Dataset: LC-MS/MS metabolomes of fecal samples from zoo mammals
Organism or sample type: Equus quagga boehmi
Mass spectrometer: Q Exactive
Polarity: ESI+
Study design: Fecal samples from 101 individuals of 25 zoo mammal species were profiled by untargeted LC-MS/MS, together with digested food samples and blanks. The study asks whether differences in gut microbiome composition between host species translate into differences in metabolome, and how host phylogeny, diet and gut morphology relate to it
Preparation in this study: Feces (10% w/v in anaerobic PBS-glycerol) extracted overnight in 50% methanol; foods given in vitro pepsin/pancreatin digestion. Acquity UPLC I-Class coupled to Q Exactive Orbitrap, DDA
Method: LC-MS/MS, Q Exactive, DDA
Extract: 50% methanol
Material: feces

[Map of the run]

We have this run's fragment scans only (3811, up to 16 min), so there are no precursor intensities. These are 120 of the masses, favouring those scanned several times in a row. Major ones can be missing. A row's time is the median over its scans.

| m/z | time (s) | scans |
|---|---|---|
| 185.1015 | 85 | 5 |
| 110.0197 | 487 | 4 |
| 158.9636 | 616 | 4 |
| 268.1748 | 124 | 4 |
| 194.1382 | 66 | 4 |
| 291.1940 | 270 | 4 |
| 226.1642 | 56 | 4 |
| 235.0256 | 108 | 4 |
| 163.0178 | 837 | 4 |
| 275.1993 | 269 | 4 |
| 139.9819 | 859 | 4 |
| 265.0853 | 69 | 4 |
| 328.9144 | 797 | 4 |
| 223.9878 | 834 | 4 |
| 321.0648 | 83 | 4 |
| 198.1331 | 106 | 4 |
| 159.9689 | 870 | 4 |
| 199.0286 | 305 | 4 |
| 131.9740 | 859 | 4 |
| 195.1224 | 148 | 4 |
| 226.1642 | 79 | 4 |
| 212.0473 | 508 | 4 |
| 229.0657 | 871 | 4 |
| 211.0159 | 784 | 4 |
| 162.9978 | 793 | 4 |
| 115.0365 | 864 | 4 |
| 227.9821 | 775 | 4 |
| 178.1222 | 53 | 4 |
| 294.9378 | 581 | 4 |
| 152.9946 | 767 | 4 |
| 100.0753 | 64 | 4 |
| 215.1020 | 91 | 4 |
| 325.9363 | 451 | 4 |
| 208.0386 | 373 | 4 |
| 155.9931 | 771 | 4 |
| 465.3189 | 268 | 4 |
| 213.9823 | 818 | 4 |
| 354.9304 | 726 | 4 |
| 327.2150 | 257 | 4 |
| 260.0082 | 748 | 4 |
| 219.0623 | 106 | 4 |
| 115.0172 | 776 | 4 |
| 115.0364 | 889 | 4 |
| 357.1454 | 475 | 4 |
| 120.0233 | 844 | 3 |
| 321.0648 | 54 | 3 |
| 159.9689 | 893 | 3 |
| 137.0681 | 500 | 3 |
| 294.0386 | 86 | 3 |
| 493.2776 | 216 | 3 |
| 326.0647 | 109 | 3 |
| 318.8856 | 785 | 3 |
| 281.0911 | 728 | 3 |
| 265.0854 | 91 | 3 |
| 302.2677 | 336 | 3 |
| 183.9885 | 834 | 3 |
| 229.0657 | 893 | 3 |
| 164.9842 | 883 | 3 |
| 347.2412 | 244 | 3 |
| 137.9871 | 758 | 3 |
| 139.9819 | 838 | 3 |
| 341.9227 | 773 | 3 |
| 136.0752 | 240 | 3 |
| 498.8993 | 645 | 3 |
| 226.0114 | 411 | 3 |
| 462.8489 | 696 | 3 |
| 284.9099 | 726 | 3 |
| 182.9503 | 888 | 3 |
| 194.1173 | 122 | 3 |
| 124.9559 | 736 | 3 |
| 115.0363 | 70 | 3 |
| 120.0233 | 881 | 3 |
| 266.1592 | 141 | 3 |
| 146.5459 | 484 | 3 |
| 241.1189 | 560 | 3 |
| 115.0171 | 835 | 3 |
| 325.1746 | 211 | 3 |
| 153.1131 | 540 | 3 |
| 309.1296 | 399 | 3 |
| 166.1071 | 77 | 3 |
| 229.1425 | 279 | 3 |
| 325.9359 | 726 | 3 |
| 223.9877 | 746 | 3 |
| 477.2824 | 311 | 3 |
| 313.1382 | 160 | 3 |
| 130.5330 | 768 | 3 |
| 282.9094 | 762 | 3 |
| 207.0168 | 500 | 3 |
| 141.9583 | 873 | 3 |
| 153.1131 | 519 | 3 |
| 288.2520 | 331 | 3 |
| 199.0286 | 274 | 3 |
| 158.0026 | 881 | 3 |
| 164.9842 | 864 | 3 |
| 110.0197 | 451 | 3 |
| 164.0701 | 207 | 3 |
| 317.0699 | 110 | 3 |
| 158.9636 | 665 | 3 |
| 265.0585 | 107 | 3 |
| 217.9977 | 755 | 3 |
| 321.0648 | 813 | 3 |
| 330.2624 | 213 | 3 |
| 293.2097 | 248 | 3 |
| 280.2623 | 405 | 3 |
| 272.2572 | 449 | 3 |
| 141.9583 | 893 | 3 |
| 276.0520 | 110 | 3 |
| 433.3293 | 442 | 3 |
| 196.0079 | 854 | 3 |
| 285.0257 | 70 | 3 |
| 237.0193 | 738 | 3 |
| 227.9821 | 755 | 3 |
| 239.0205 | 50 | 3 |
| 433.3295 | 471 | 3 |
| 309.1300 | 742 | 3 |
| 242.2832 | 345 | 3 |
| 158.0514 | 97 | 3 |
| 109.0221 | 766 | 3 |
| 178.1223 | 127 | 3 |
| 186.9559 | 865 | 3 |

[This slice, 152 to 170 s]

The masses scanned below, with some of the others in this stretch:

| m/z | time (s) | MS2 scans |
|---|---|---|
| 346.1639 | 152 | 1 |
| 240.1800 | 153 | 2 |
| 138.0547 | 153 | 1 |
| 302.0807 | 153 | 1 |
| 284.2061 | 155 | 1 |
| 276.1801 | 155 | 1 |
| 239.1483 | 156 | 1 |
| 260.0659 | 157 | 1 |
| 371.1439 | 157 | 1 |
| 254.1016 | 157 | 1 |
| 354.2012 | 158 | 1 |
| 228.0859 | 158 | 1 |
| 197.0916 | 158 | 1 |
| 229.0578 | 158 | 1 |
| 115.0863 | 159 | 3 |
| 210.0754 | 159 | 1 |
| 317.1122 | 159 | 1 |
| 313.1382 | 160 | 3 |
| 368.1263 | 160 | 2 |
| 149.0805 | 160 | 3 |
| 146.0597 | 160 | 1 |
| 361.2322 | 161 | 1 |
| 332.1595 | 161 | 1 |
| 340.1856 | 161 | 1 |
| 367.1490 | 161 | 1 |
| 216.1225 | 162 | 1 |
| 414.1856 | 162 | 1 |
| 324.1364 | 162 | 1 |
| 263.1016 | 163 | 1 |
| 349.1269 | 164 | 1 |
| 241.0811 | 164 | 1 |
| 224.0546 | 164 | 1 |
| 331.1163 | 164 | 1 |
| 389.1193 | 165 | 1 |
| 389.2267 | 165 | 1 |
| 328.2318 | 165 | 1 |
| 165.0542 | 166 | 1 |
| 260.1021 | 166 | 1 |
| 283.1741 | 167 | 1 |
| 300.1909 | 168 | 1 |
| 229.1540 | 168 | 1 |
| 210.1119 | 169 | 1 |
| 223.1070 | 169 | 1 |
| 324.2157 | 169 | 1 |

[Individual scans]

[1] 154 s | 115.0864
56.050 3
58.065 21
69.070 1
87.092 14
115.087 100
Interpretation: [M+H]+ of C5H10N2O; best candidate, uncertain: 1,3-Dimethyl-2-imidazolidinone, CN1CCN(C)C1=O. (p = 0.68).
Ranked candidates for C5H10N2O [M+H]+:
- 68% 1,3-Dimethyl-2-imidazolidinone, CN1CCN(C)C1=O
- 7% 1-methylpiperazin-2-one, CN1CCNCC1=O
- 25% something else
Peak formulas, by exact mass:
- 56.050: C3H6N+
- 58.065: C3H8N+
- 87.092: C4H11N2+
- 115.087: C5H11N2O+ (precursor)

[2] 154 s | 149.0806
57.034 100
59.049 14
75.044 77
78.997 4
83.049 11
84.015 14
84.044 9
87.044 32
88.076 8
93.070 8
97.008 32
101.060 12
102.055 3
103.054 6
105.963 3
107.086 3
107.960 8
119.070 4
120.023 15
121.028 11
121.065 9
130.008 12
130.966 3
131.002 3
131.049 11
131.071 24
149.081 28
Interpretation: Composition C6H13O4+; not identified further. (p = 0.99).
Peak formulas, by exact mass:
- 57.034: C3H5O+
- 59.049: C3H7O+
- 75.044: C3H7O2+
- 83.049: C5H7O+
- 87.044: C4H7O2+
- 101.060: C5H9O2+
- 131.071: C6H11O3+
- 149.081: C6H13O4+ (precursor)

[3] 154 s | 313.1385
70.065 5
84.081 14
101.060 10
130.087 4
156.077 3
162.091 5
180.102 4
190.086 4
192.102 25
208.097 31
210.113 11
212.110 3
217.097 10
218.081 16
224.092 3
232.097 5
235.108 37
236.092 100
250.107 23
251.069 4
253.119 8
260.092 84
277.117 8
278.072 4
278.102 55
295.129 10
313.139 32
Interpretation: Composition C14H21N2O6+; not identified further. (p = 0.94).
Peak formulas, by exact mass:
- 70.065: C4H8N+
- 84.081: C5H10N+
- 101.060: C5H9O2+
- 162.091: C10H12NO+
- 190.086: C11H12NO2+
- 192.102: C11H14NO2+
- 208.097: C11H14NO3+
- 210.113: C11H16NO3+
- 217.097: C12H13N2O2+
- 218.081: C12H12NO3+
- 232.097: C13H14NO3+
- 235.108: C12H15N2O3+
- 236.092: C12H14NO4+
- 250.107: C13H16NO4+
- 253.119: C12H17N2O4+
- 260.092: C14H14NO4+
- 277.117: C14H17N2O4+
- 278.102: C14H16NO5+
- 295.129: C14H19N2O5+
- 313.139: C14H21N2O6+ (precursor)

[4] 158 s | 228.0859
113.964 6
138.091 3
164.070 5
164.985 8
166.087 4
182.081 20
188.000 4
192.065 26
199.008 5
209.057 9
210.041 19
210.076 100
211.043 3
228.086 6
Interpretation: Ion C10H14NO5+, likely [M+H]+ of C10H13NO5; structure open. (p = 0.88).
Peak formulas, by exact mass:
- 164.070: C9H10NO2+
- 182.081: C9H12NO3+
- 192.065: C10H10NO3+
- 210.076: C10H12NO4+
- 228.086: C10H14NO5+ (precursor)

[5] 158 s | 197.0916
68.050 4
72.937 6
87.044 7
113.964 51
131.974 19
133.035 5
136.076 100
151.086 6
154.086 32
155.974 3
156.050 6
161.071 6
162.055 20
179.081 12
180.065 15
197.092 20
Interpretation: Ion formula probably C9H13N2O3+. May be an in-source fragment. (p = 0.84).
Peak formulas, by exact mass:
- 68.050: C4H6N+
- 87.044: C4H7O2+
- 136.076: C8H10NO+
- 151.086: C8H11N2O+
- 154.086: C8H12NO2+
- 161.071: C9H9N2O+
- 162.055: C9H8NO2+
- 179.081: C9H11N2O2+
- 180.065: C9H10NO3+
- 197.092: C9H13N2O3+ (precursor)

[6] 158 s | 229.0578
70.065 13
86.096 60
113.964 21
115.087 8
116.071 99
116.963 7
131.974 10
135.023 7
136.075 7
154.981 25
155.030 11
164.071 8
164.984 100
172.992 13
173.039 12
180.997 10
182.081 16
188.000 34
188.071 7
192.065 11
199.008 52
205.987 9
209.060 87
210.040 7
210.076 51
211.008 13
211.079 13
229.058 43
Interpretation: Low-mass fragments fit 136.075 C8H10NO+, 116.071 C5H10NO2+, 115.087 C5H11N2O+, 70.065 C4H8N+.

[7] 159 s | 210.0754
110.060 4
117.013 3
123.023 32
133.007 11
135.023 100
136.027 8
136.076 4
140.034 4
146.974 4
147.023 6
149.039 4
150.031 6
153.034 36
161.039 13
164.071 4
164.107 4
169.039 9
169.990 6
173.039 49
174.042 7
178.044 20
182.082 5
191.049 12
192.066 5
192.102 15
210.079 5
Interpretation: Probably not a sample metabolite as such: calcium adduct ion, CaC5H15N4ONa+. (p = 0.57)

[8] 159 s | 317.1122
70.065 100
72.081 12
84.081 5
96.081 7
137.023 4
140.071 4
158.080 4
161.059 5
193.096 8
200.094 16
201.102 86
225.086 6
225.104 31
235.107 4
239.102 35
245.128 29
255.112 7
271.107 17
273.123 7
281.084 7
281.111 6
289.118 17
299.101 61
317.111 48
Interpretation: Ion formula probably C16H17N2O5+. (p = 0.56).
Peak formulas, by exact mass:
- 70.065: C4H8N+
- 72.081: C4H10N+
- 84.081: C5H10N+
- 96.081: C6H10N+
- 137.023: C7H5O3+
- 161.059: C10H9O2+
- 193.096: C10H13N2O2+
- 200.094: C12H12N2O+•
- 201.102: C12H13N2O+
- 235.107: C12H15N2O3+
- 245.128: C14H17N2O2+
- 273.123: C15H17N2O3+
- 289.118: C15H17N2O4+
- 317.111: C16H17N2O5+ (precursor)

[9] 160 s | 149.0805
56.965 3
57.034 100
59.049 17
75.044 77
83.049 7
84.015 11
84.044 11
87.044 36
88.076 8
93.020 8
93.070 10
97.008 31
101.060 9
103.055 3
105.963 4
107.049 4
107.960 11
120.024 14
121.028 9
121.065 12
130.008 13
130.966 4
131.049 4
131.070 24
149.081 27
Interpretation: Composition C6H13O4+; not identified further. (p = 0.99).
Peak formulas, by exact mass:
- 57.034: C3H5O+
- 59.049: C3H7O+
- 75.044: C3H7O2+
- 83.049: C5H7O+
- 87.044: C4H7O2+
- 101.060: C5H9O2+
- 131.070: C6H11O3+
- 149.081: C6H13O4+ (precursor)

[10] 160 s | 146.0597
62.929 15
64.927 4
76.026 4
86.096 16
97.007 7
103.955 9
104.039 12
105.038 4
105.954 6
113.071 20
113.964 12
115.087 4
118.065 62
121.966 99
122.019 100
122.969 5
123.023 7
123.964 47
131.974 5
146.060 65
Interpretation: Composition C9H8NO+; not identified further. A better scan would help confirm this. Much of the strong signal is not assigned to this ion.

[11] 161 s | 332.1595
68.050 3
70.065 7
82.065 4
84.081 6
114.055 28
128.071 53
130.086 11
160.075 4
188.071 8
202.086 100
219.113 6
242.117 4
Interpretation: Ion C17H22N3O4+, likely [M+H]+ of C17H21N3O4; structure open. (p = 0.81).
Peak formulas, by exact mass:
- 70.065: C4H8N+
- 82.065: C5H8N+
- 84.081: C5H10N+
- 114.055: C5H8NO2+
- 128.071: C6H10NO2+
- 130.086: C6H12NO2+
- 188.071: C11H10NO2+
- 202.086: C12H12NO2+
- 219.113: C12H15N2O2+
- 242.117: C15H16NO2+

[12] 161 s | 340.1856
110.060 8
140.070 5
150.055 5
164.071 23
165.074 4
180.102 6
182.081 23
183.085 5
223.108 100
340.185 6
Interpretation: Ion formula probably C16H26N3O5+. (p = 0.51).
Peak formulas, by exact mass:
- 110.060: C6H8NO+
- 140.070: C7H10NO2+
- 150.055: C8H8NO2+
- 164.071: C9H10NO2+
- 180.102: C10H14NO2+
- 182.081: C9H12NO3+
- 223.108: C11H15N2O3+
- 340.185: C16H26N3O5+ (precursor)

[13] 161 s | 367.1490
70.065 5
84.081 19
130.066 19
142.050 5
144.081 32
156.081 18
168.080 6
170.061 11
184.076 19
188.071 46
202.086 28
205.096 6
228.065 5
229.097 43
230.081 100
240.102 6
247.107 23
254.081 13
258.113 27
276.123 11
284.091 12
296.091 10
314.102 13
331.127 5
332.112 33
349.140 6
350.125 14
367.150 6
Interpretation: Tentatively 1-beta-D-Glucopyranosyl-L-tryptophan, NC(Cc1cn(C2OC(CO)C(O)C(O)C2O)c2ccccc12)C(=O)O or a related isomer (C17H22N2O7, [M+H]+). (p = 0.69).
Peak formulas, by exact mass:
- 70.065: C4H8N+
- 84.081: C5H10N+
- 130.066: C9H8N+
- 142.050: C6H8NO3+
- 144.081: C10H10N+
- 156.081: C11H10N+
- 168.080: C12H10N+
- 170.061: C11H8NO+
- 184.076: C12H10NO+
- 188.071: C11H10NO2+
- 202.086: C12H12NO2+
- 205.096: C11H13N2O2+
- 229.097: C13H13N2O2+
- 230.081: C13H12NO3+
- 240.102: C15H14NO2+
- 247.107: C13H15N2O3+
- 254.081: C15H12NO3+
- 258.113: C15H16NO3+
- 276.123: C15H18NO4+
- 284.091: C16H14NO4+
- 296.091: C17H14NO4+
- 314.102: C17H16NO5+
- 331.127: C17H19N2O5+
- 332.112: C17H18NO6+
- 349.140: C17H21N2O6+
- 367.150: C17H23N2O7+ (precursor)

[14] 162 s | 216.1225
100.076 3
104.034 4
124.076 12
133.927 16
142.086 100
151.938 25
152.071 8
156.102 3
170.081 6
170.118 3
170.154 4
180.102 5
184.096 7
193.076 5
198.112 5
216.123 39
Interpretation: Ion C10H18NO4+, likely [M+H]+ of C10H17NO4; structure open. (p = 0.82).
Peak formulas, by exact mass:
- 124.076: C7H10NO+
- 142.086: C7H12NO2+
- 152.071: C8H10NO2+
- 170.081: C8H12NO3+
- 180.102: C10H14NO2+
- 184.096: C9H14NO3+
- 198.112: C10H16NO3+
- 216.123: C10H18NO4+ (precursor)

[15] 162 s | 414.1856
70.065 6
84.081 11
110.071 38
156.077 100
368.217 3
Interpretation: Ion formula probably C18H28N3O8+. This ion alone may not settle the call. (p = 0.72).
Peak formulas, by exact mass:
- 70.065: C4H8N+
- 84.081: C5H10N+
- 110.071: C5H8N3+
- 156.077: C6H10N3O2+

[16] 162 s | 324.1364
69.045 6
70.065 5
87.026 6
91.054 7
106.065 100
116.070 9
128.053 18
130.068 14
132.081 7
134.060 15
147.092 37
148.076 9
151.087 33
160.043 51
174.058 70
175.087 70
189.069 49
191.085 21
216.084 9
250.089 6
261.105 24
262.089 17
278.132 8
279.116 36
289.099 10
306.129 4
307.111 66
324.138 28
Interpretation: [M+H]+ of C15H21N3O3S, probably CC1(C)SC(CNC(=O)C(N)c2ccccc2)NC1C(=O)O. (p = 0.71). Likely class: Carboxylic acids and derivatives.
Ranked candidates for C15H21N3O3S [M+H]+:
- 71% CC1(C)SC(CNC(=O)C(N)c2ccccc2)NC1C(=O)O
- 29% something else
Peak formulas, by exact mass:
- 69.045: C3H5N2+
- 70.065: C4H8N+
- 87.026: C4H7S+
- 91.054: C7H7+ benzyl/tropylium
- 106.065: C7H8N+
- 116.070: C5H10NO2+
- 128.053: C6H10NS+
- 130.068: C6H12NS+
- 132.081: C9H10N+
- 134.060: C8H8NO+
- 147.092: C9H11N2+
- 148.076: C9H10NO+
- 151.087: C8H11N2O+
- 160.043: C6H10NO2S+
- 174.058: C7H12NO2S+
- 175.087: C10H11N2O+
- 189.069: C7H13N2O2S+
- 191.085: C7H15N2O2S+
- 216.084: C13H14NS+
- 250.089: C13H16NO2S+
- 261.105: C14H17N2OS+
- 262.089: C14H16NO2S+
- 278.132: C14H20N3OS+
- 279.116: C14H19N2O2S+
- 289.099: C15H17N2O2S+
- 307.111: C15H19N2O3S+
- 324.138: C15H22N3O3S+ (precursor)

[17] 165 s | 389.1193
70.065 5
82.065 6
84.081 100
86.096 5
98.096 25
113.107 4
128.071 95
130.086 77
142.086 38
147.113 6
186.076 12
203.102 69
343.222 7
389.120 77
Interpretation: Ranked ion formulas (unconfirmed): C16H17N6O6+ 0.41. Low-mass fragments fit 147.113 C6H15N2O2+, 142.086 C7H12NO2+, 130.086 C6H12NO2+, 128.071 C6H10NO2+, 98.096 C6H12N+, 84.081 C5H10N+, 82.065 C5H8N+. Often a marker: 84.081 (lysine or pipecolate immonium); isomers are possible.

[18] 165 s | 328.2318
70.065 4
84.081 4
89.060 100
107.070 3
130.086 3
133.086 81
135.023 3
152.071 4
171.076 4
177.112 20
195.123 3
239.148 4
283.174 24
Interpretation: [M+NH4]+ of C14H30O7; best candidate, uncertain: CCOCCOCCOCCOCCOCCOCCO. (p = 0.61). Likely class: Organooxygen compounds.
Ranked candidates for C14H30O7 [M+NH4]+:
- 61% CCOCCOCCOCCOCCOCCOCCO
- 39% something else
Peak formulas, by exact mass:
- 89.060: C4H9O2+
- 133.086: C6H13O3+
- 152.071: C8H10NO2+
- 177.112: C8H17O4+
- 239.148: C10H23O6+
- 283.174: C12H27O7+

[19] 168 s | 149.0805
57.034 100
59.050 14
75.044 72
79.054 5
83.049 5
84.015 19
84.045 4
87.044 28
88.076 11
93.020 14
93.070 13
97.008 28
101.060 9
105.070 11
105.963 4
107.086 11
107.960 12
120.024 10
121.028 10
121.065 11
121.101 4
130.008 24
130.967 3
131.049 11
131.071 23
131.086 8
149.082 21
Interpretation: Composition C6H13O4+; not identified further. (p = 0.99).
Peak formulas, by exact mass:
- 57.034: C3H5O+
- 59.050: C3H7O+
- 75.044: C3H7O2+
- 83.049: C5H7O+
- 87.044: C4H7O2+
- 101.060: C5H9O2+
- 131.071: C6H11O3+
- 149.082: C6H13O4+ (precursor)

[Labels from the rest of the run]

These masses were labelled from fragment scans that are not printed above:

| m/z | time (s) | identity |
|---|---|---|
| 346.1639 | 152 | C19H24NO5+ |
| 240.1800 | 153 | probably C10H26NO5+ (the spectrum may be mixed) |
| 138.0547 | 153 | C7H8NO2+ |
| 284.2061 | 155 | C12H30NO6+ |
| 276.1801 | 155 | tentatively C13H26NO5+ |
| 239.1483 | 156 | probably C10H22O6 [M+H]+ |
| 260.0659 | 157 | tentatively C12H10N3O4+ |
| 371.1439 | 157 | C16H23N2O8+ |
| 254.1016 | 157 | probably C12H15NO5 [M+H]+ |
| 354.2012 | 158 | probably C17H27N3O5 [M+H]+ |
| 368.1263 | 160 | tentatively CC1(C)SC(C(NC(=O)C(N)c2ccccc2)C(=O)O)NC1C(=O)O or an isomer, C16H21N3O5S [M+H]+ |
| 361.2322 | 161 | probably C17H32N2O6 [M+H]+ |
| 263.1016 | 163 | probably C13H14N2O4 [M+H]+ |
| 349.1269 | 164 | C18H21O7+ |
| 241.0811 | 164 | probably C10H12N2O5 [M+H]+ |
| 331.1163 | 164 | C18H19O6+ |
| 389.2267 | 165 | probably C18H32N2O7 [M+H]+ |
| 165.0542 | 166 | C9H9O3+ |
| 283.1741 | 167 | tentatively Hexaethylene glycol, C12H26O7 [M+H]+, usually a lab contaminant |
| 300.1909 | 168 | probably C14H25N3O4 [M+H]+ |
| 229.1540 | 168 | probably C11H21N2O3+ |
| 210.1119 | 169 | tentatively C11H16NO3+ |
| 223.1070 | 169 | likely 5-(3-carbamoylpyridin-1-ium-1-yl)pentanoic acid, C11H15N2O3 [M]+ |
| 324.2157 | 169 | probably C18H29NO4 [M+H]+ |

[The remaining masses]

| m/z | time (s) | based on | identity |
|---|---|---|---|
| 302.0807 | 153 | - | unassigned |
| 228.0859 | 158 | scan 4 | probably C10H13NO5 [M+H]+ |
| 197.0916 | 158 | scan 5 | tentatively C9H13N2O3+ |
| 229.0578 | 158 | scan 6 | unassigned |
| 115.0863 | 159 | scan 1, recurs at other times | tentatively 1,3-Dimethyl-2-imidazolidinone, C5H10N2O [M+H]+ (perhaps background, or a peak's tail) |
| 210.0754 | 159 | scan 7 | probably a calcium adduct ion |
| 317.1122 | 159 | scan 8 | tentatively C16H17N2O5+ |
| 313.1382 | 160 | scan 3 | C14H21N2O6+ |
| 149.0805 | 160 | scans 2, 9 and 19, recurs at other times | C6H13O4+ (perhaps background, or a peak's tail) |
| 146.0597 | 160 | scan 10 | probably C9H8NO+ (the spectrum may be mixed) |
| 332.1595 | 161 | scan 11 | probably C17H21N3O4 [M+H]+ |
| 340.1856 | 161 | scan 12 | tentatively C16H26N3O5+ |
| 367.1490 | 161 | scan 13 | tentatively 1-beta-D-Glucopyranosyl-L-tryptophan or an isomer, C17H22N2O7 [M+H]+ |
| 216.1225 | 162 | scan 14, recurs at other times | probably C10H17NO4 [M+H]+ (perhaps background, or a peak's tail) |
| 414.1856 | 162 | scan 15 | tentatively C18H28N3O8+ |
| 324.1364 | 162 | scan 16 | likely CC1(C)SC(CNC(=O)C(N)c2ccccc2)NC1C(=O)O, C15H21N3O3S [M+H]+ |
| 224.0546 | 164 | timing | probably [M+H-NH3]+ of the molecule that gives 241.0811 (C10H12N2O5) |
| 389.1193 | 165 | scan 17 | unassigned |
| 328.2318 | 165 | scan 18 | tentatively CCOCCOCCOCCOCCOCCOCCO, C14H30O7 [M+NH4]+, usually a lab contaminant |
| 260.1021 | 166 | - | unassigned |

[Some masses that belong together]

- At 164 s, 2 masses probably come from one molecule, C10H12N2O5: 241.0811 [M+H]+ and 224.0546 [M+H-NH3]+.